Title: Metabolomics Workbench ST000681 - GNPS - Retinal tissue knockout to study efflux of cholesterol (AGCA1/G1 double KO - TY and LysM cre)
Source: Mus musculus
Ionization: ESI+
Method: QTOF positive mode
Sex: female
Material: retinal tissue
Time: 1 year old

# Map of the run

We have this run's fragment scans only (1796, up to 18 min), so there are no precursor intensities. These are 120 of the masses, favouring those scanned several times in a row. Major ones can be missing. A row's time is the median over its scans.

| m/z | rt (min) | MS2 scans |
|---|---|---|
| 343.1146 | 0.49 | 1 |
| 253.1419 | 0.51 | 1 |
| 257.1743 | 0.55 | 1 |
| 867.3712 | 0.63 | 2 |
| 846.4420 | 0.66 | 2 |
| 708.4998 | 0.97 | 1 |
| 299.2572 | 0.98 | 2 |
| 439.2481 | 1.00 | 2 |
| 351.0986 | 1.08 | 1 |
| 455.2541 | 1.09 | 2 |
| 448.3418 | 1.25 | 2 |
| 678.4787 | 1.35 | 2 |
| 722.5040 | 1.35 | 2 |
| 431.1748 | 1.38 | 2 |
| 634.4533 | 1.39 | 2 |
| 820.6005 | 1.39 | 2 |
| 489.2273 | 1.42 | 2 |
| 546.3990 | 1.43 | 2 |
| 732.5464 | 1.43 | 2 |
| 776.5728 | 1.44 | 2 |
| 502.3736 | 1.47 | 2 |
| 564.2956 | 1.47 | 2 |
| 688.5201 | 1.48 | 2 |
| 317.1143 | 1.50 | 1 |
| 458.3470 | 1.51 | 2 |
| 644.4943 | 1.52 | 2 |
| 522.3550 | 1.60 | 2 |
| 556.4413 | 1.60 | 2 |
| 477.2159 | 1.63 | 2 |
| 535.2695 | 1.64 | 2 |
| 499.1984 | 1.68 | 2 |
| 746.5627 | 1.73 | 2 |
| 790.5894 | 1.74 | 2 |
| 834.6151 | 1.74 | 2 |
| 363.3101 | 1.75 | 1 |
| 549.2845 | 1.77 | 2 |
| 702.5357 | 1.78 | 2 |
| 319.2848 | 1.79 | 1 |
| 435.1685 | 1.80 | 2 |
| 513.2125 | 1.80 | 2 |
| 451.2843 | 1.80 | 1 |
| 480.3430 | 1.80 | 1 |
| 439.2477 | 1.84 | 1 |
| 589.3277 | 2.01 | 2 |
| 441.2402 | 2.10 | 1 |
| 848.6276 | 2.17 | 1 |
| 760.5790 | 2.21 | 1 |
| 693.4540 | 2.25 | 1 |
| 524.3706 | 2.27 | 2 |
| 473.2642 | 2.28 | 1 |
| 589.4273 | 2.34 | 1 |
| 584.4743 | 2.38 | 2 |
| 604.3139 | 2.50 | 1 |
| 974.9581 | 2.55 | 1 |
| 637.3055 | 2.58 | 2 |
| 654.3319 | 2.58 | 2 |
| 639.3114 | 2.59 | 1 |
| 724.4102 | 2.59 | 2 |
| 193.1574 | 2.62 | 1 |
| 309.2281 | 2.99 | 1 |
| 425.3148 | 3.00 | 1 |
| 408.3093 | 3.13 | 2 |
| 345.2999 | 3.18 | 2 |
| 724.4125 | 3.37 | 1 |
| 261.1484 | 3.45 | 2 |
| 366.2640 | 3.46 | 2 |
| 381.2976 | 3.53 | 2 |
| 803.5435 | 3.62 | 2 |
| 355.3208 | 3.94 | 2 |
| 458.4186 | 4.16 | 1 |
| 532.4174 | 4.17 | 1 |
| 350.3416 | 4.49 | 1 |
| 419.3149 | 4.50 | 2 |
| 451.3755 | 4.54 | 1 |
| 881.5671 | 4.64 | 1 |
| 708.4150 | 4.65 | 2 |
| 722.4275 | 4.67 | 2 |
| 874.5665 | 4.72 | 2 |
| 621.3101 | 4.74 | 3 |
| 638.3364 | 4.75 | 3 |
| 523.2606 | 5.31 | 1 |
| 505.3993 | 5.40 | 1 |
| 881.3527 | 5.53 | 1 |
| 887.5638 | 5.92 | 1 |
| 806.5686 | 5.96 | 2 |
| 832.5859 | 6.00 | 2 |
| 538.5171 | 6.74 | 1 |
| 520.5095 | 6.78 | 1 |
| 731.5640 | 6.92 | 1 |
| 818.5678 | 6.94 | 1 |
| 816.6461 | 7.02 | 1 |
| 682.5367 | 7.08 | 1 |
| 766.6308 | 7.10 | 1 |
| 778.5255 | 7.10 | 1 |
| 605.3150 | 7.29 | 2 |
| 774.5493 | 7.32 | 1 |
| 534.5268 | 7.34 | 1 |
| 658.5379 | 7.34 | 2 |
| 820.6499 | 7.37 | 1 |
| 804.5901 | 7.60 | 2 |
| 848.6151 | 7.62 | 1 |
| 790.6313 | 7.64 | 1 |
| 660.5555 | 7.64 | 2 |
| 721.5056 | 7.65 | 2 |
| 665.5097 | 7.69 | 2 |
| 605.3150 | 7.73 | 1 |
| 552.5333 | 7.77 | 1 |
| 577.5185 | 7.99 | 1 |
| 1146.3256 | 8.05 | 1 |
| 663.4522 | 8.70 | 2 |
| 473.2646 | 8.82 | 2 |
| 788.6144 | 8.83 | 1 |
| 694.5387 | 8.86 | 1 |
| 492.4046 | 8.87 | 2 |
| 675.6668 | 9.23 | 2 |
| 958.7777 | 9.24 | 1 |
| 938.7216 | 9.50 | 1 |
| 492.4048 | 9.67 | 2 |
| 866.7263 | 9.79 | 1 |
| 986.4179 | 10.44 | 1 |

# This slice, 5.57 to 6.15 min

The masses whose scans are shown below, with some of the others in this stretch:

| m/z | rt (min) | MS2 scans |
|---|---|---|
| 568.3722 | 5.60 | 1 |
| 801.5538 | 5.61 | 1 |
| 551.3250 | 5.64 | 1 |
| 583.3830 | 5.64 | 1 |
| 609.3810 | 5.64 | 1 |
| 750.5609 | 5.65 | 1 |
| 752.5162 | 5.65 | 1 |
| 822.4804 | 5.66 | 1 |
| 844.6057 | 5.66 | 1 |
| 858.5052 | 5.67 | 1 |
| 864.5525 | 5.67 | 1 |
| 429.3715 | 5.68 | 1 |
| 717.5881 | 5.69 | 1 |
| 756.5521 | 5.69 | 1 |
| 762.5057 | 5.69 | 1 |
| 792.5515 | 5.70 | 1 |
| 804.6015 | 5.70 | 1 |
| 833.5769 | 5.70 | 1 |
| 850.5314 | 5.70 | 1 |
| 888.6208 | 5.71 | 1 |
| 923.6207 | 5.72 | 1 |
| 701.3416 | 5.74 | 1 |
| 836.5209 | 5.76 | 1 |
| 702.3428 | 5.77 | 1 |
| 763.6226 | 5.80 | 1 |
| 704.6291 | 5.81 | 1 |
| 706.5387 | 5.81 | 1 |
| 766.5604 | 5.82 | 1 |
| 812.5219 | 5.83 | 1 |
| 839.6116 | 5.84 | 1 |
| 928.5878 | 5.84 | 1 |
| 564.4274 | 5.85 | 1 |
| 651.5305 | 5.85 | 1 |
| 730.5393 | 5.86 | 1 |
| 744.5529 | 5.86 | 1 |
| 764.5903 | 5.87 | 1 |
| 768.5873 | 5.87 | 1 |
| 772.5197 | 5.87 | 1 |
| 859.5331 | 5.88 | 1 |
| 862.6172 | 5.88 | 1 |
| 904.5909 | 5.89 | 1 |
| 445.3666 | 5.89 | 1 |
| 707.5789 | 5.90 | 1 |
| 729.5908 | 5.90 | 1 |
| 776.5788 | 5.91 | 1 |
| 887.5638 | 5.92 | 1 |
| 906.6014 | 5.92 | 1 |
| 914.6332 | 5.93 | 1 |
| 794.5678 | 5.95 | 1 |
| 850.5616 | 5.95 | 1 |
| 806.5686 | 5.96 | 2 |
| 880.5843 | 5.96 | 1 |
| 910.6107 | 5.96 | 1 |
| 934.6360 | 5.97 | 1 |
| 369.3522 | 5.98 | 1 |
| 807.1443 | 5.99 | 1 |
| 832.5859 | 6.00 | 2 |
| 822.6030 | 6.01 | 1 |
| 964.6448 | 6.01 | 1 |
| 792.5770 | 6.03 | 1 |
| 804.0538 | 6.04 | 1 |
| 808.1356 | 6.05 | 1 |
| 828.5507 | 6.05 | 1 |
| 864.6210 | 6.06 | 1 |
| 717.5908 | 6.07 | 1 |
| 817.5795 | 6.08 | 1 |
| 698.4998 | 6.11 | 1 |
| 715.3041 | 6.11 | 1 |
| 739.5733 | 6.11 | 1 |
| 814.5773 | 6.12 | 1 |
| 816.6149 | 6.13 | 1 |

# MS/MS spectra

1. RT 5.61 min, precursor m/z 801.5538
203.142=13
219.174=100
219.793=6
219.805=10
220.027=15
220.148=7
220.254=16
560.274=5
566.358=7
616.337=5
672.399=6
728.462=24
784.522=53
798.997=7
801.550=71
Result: Tentatively Irganox 3114, CC(C)(C)c1cc(Cn2c(=O)n(Cc3cc(C(C)(C)C)c(O)c(C(C)(C)C)c3)c(=O)n(Cc3cc(C(C)(C)C)c(O)c(C(C)(C)C)c3)c2=O)cc(C(C)(C)C)c1O (C48H69N3O6, [M+NH4]+). Class: Benzene and substituted derivatives.
Peak assignments: 203.142 C14H19O+; 219.174 C15H23O+; 560.274 C32H38N3O6+; 566.358 C33H48N3O5+; 616.337 C36H46N3O6+ loss of C12H27N; 672.399 C40H54N3O6+ loss of C8H19N; 728.462 C44H62N3O6+ loss of C4H11N; 784.522 C48H70N3O6+ loss of NH3; 801.550 C48H73N4O6+ (precursor)
Possible structures for C48H69N3O6 [M+NH4]+ (probability): Irganox 3114, CC(C)(C)c1cc(Cn2c(=O)n(Cc3cc(C(C)(C)C)c(O)c(C(C)(C)C)c3)c(=O)n(Cc3cc(C(C)(C)C)c(O)c(C(C)(C)C)c3)c2=O)cc(C(C)(C)C)c1O, p=65%; other, p=35%

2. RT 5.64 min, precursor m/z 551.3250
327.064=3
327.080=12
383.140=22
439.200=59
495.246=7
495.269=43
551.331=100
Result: Tentative composition C34H48O4P+. A better scan would help confirm this.

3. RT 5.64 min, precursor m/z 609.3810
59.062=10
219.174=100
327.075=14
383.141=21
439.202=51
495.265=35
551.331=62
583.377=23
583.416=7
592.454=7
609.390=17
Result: Tentative composition C36H54N2O4P+. Another ion of the same compound would help confirm this.
Peak assignments: 219.174 C15H23O+; 383.141 C22H24O4P+; 439.202 C26H32O4P+ loss of C10H22N2; 495.265 C30H40O4P+ loss of C6H14N2; 551.331 C34H48O4P+ loss of C2H6N2; 583.377 C35H54NO4P+•

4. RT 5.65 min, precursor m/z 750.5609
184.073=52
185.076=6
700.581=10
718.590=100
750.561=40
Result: Tentative composition C40H81NO9P+. A better scan would help confirm this. Some main peaks are unassigned, so the spectrum may be mixed.

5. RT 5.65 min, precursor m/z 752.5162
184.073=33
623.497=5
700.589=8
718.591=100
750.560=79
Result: Tentative composition C40H76NNaO8P+. Another ion of the same compound would help confirm this. Some main peaks are unassigned, so the spectrum may be mixed.

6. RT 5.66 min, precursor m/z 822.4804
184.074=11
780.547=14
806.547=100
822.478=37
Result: Elutes with scan 1, and together they fit one molecule, C48H69N3O6, as [M+NH4]+ there and [M+K]+ here. So this ion is probably C48H69KN3O6+.

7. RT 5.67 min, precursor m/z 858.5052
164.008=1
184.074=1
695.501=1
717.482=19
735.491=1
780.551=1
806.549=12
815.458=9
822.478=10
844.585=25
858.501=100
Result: Tentative composition C49H74NNaO8P+.

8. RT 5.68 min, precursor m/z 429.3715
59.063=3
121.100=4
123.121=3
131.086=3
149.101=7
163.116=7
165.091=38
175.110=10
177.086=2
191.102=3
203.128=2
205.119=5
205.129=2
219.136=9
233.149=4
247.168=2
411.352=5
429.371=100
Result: Ion formula C29H49O2+; adduct and structure open.

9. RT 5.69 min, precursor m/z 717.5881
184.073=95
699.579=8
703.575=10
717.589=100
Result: Fragments are those of a sphingomyelin. Mass fits SM 35:1;O2, C40H81N2O6P, as [M+H]+.
Peak assignments: 184.073 C5H15NO4P+; 699.579 C40H80N2O5P+ loss of H2O; 703.575 C39H80N2O6P+ loss of CH2; 717.589 C40H82N2O6P+ (precursor)

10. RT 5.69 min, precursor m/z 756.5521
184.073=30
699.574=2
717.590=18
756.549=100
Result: PC 34:3, C42H78NO8P, [M+H]+; phosphatidylcholine by its class-specific fragments. Sum composition; the individual chains are not resolved.
Peak assignments: 184.073 C5H15NO4P+; 756.549 C42H79NO8P+ (precursor)

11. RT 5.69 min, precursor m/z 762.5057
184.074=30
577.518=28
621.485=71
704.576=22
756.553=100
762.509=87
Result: Tentative composition C43H73NO8P+.

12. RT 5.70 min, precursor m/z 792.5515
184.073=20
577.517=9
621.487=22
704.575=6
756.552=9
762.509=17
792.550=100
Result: Tentative composition C45H79NO8P+. Class: Glycerophospholipids. A better scan would help confirm this.
Peak assignments: 184.073 C5H15NO4P+; 577.517 C37H69O4+; 704.575 C43H79NO4P+ loss of C2O4; 762.509 C43H73NO8P+ loss of C2H6; 792.550 C45H79NO8P+ (precursor)

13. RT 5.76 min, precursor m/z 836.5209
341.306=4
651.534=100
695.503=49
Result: Fragments are those of a phosphatidylethanolamine. Mass fits PE 44:12, C49H74NO8P, as [M+H]+.
Peak assignments: 341.306 C21H41O3+; 651.534 C43H71O4+ loss of C6H4NO4P; 695.503 C47H67O4+ loss of C2H8NO4P

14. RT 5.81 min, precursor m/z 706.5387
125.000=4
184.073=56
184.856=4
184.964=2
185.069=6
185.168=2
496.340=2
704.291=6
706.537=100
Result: Level 3: PC 30:0 | C38H76NO8P | [M+H]+. Only the total of carbons and double bonds is known.
Peak assignments: 125.000 C2H6O4P+; 184.073 C5H15NO4P+; 496.340 C24H51NO7P+; 706.537 C38H77NO8P+ (precursor)

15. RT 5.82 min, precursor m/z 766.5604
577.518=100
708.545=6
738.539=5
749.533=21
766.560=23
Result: [M+NH4]+ of PG 34:1, C40H77O10P (rule-based lipid annotation).
Peak assignments: 577.518 C37H69O4+; 749.533 C40H78O10P+ loss of NH3; 766.560 C40H81NO10P+ (precursor)

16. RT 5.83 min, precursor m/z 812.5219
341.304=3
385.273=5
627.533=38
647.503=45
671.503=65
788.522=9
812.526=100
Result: [M+H]+ of PE 42:10, C47H74NO8P (rule-based lipid annotation).
Peak assignments: 341.304 C21H41O3+; 627.533 C41H71O4+ loss of C6H4NO4P; 671.503 C45H67O4+ loss of C2H8NO4P; 812.526 C47H75NO8P+ (precursor)

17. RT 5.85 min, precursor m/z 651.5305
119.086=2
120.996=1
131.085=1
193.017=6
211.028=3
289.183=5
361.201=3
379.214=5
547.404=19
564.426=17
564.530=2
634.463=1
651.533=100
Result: Low-mass fragments fit 131.085 C10H11+, 119.086 C9H11+.

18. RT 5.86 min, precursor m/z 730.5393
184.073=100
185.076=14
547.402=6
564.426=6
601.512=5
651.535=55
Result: Lipid: PC 32:2 (C40H76NO8P, [M+H]+).
Peak assignments: 184.073 C5H15NO4P+; 651.535 C39H74NO4P+•

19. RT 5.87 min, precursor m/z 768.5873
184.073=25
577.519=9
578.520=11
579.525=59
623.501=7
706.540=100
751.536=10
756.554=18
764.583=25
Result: Tentative composition C42H84NNaO7P+. Some main peaks are unassigned, so the spectrum may be mixed.

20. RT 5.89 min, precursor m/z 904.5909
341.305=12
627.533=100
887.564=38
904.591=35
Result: Fragments are those of a phosphatidylinositol. Mass fits PI 38:4, C47H83O13P, as [M+NH4]+.
Peak assignments: 341.305 C21H41O3+; 627.533 C41H71O4+; 887.564 C47H84O13P+ loss of NH3; 904.591 C47H87NO13P+ (precursor)

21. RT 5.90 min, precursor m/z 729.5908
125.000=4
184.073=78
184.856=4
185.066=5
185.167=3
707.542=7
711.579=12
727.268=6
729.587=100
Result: Fragments are those of a sphingomyelin. Mass fits SM 36:2;O2, C41H81N2O6P, as [M+H]+.
Peak assignments: 125.000 C2H6O4P+; 184.073 C5H15NO4P+; 711.579 C41H80N2O5P+ loss of H2O; 729.587 C41H82N2O6P+ (precursor)

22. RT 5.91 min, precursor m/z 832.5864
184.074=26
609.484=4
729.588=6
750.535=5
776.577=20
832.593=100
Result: Lipid: PC 40:7 (C48H82NO8P, [M+H]+).
Peak assignments: 184.074 C5H15NO4P+; 750.535 C47H75O5P+•; 832.593 C48H83NO8P+ (precursor)

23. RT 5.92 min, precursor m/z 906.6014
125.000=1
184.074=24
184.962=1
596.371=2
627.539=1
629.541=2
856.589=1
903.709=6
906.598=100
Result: [M+H]+ of PC 46:12, C54H84NO8P (rule-based lipid annotation).
Peak assignments: 125.000 C2H6O4P+; 184.074 C5H15NO4P+; 906.598 C54H85NO8P+ (precursor)

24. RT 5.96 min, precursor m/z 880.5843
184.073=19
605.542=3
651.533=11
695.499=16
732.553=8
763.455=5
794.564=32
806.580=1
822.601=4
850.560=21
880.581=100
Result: Lipid: PC 44:11 (C52H82NO8P, [M+H]+).
Peak assignments: 184.073 C5H15NO4P+; 763.455 C45H66NO7P+•; 880.581 C52H83NO8P+ (precursor)

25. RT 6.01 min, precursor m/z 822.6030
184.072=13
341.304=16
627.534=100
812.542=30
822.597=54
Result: Ion C47H85NO8P+, likely [M+H]+ of C47H84NO8P; structure open. A better scan would help confirm this.
Peak assignments: 184.072 C5H15NO4P+; 341.304 C21H41O3+; 627.534 C41H71O4+ loss of C6H14NO4P; 822.597 C47H85NO8P+ (precursor)

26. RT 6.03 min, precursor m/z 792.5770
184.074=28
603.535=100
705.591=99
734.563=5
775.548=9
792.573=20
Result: PG 36:2, C42H79O10P, [M+NH4]+; phosphatidylglycerol (or its isomer BMP) by its class-specific fragments.
Peak assignments: 603.535 C39H71O4+; 775.548 C42H80O10P+ loss of NH3; 792.573 C42H83NO10P+ (precursor)

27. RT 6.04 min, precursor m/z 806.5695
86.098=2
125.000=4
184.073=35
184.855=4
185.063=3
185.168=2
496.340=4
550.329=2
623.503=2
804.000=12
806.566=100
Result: Lipid: PC 38:6 (C46H80NO8P, [M+H]+).
Peak assignments: 125.000 C2H6O4P+; 184.073 C5H15NO4P+; 550.329 C30H49NO6P+; 806.566 C46H81NO8P+ (precursor)

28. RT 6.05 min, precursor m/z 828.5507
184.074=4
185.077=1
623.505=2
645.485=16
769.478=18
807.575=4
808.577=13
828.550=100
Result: Ion C46H80NNaO8P+, likely [M+Na]+ of C46H80NO8P; structure open. Class: Glycerophospholipids.
Peak assignments: 769.478 C43H71NaO8P+ loss of C3H9N; 828.550 C46H80NNaO8P+ (precursor)

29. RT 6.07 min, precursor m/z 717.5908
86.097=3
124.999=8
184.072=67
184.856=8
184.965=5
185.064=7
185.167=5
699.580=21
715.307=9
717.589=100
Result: Level 3: SM 35:1;O2 | C40H81N2O6P | [M+H]+.
Peak assignments: 86.097 C5H12N+; 124.999 C2H6O4P+; 184.072 C5H15NO4P+; 699.580 C40H80N2O5P+ loss of H2O; 717.589 C40H82N2O6P+ (precursor)

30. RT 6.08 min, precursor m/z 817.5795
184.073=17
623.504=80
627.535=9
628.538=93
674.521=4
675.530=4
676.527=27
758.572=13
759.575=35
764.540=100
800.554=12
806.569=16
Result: Tentative composition C44H83NO10P+. The selected precursor is its M+1 isotope peak.

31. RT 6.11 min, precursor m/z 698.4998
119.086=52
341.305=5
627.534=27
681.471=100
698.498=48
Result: Tentative composition C42H68NO7+.
Peak assignments: 119.086 C9H11+; 341.305 C21H41O3+; 681.471 C42H65O7+ loss of NH3; 698.498 C42H68NO7+ (precursor)
Possible structures for C42H64O7 [M+NH4]+ (probability): CCCCCCCCCCCCCCCCCC(=O)OCC(O)C1OC(c2ccc(C)c(C)c2)OC2COC(c3ccc(C)c(C)c3)OC21, p=14%; other, p=86%

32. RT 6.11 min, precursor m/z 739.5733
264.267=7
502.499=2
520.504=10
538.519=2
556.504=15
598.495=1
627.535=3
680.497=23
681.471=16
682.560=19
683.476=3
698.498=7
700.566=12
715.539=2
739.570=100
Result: Elutes with scan 29, and the two masses fit one molecule, C40H81N2O6P, as [M+H]+ there and [M+Na]+ here. Probably SM 35:1;O2, C40H81N2O6P, as [M+Na]+.
Peak assignments: 502.499 C34H64NO+; 520.504 C32H67NNaO2+; 538.519 C34H68NO3+; 556.504 C35H67NNaO2+ loss of C5H14NO4P; 680.497 C37H72NNaO6P+ loss of C3H9N; 700.566 C40H79NO6P+ loss of H2NNa; 739.570 C40H81N2NaO6P+ (precursor)

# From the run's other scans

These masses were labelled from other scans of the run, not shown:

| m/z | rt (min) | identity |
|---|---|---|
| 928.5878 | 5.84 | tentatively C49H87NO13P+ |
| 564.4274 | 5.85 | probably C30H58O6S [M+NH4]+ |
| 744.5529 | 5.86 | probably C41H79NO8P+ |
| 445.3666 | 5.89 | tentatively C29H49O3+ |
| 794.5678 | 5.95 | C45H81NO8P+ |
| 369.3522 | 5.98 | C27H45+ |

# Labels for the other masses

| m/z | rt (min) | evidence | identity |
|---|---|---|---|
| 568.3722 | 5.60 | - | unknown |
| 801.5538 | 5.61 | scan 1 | tentatively Irganox 3114, C48H69N3O6 [M+NH4]+, usually a lab contaminant |
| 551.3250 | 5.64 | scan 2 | tentatively C34H48O4P+ |
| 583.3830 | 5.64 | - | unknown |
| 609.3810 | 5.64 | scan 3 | tentatively C36H54N2O4P+ |
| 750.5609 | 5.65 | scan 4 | tentatively C40H81NO9P+ (the spectrum may be mixed) |
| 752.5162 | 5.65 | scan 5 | tentatively C40H76NNaO8P+ (the spectrum may be mixed) |
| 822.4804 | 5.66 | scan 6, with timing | probably [M+K]+ of the molecule that gives 801.5538 (tentatively Irganox 3114), usually a lab contaminant |
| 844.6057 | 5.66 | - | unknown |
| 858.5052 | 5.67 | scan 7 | tentatively C49H74NNaO8P+ |
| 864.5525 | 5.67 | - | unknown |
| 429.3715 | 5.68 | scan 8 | probably C29H49O2+ |
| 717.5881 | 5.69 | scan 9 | SM 35:1;O2, C40H81N2O6P [M+H]+ |
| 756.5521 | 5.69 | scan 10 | PC 34:3, C42H78NO8P [M+H]+ |
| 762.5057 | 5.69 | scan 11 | tentatively C43H73NO8P+ |
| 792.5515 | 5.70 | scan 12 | tentatively C45H79NO8P+ |
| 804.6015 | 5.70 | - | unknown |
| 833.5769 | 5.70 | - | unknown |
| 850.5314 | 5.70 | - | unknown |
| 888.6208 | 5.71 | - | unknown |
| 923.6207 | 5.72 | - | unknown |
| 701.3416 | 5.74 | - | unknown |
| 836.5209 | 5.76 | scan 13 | PE 44:12, C49H74NO8P [M+H]+ |
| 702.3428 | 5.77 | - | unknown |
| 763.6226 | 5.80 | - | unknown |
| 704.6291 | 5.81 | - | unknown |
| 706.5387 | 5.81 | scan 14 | PC 30:0, C38H76NO8P [M+H]+ |
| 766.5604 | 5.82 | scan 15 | PG 34:1 or its isomer BMP, C40H77O10P [M+NH4]+ |
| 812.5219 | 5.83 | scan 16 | PE 42:10, C47H74NO8P [M+H]+ |
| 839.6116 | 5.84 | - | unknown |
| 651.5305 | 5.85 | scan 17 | unknown |
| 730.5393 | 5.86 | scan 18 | PC 32:2, C40H76NO8P [M+H]+ |
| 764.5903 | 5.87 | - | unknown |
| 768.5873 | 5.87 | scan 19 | tentatively C42H84NNaO7P+ (the spectrum may be mixed) |
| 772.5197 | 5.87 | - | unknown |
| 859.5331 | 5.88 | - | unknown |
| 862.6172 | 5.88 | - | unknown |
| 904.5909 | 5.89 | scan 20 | PI 38:4, C47H83O13P [M+NH4]+ |
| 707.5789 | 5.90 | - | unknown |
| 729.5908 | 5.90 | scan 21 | SM 36:2;O2, C41H81N2O6P [M+H]+ |
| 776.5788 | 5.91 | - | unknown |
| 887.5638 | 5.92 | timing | probably [M+H]+ of the molecule that gives 904.5909 (PI 38:4) |
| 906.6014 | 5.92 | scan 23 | PC 46:12, C54H84NO8P [M+H]+ |
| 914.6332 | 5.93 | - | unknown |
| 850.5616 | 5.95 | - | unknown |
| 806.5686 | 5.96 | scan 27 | PC 38:6, C46H80NO8P [M+H]+ |
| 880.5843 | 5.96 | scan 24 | PC 44:11, C52H82NO8P [M+H]+ |
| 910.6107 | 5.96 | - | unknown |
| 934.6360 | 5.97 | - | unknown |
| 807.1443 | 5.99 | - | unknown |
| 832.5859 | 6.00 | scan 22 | PC 40:7, C48H82NO8P [M+H]+ |
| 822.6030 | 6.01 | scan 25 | probably C47H84NO8P [M+H]+ |
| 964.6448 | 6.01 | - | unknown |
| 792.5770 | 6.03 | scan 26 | PG 36:2 or its isomer BMP, C42H79O10P [M+NH4]+ |
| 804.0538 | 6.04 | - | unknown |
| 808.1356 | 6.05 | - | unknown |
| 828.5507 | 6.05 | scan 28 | probably C46H80NO8P [M+Na]+ |
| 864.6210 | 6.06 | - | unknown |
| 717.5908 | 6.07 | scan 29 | SM 35:1;O2, C40H81N2O6P [M+H]+ |
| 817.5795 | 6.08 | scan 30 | perhaps an isotope peak of C44H83NO10P+ |
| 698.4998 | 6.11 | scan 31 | tentatively C42H68NO7+ |
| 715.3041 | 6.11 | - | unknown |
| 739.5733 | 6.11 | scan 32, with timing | probably [M+Na]+ of the molecule that gives 717.5908 (SM 35:1;O2) |
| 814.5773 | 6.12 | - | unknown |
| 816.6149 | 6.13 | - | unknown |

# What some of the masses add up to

- At 5.61 min, 2 masses probably come from one molecule, tentatively Irganox 3114 (C48H69N3O6), usually a lab contaminant: 801.5538 [M+NH4]+ and 822.4804 [M+K]+.
- At 5.89 min, 2 masses probably come from one molecule, PI 38:4 (C47H83O13P): 904.5909 [M+NH4]+ and 887.5638 [M+H]+.
- At 6.07 min, 2 masses probably come from one molecule, SM 35:1;O2 (C40H81N2O6P): 717.5908 [M+H]+ and 739.5733 [M+Na]+.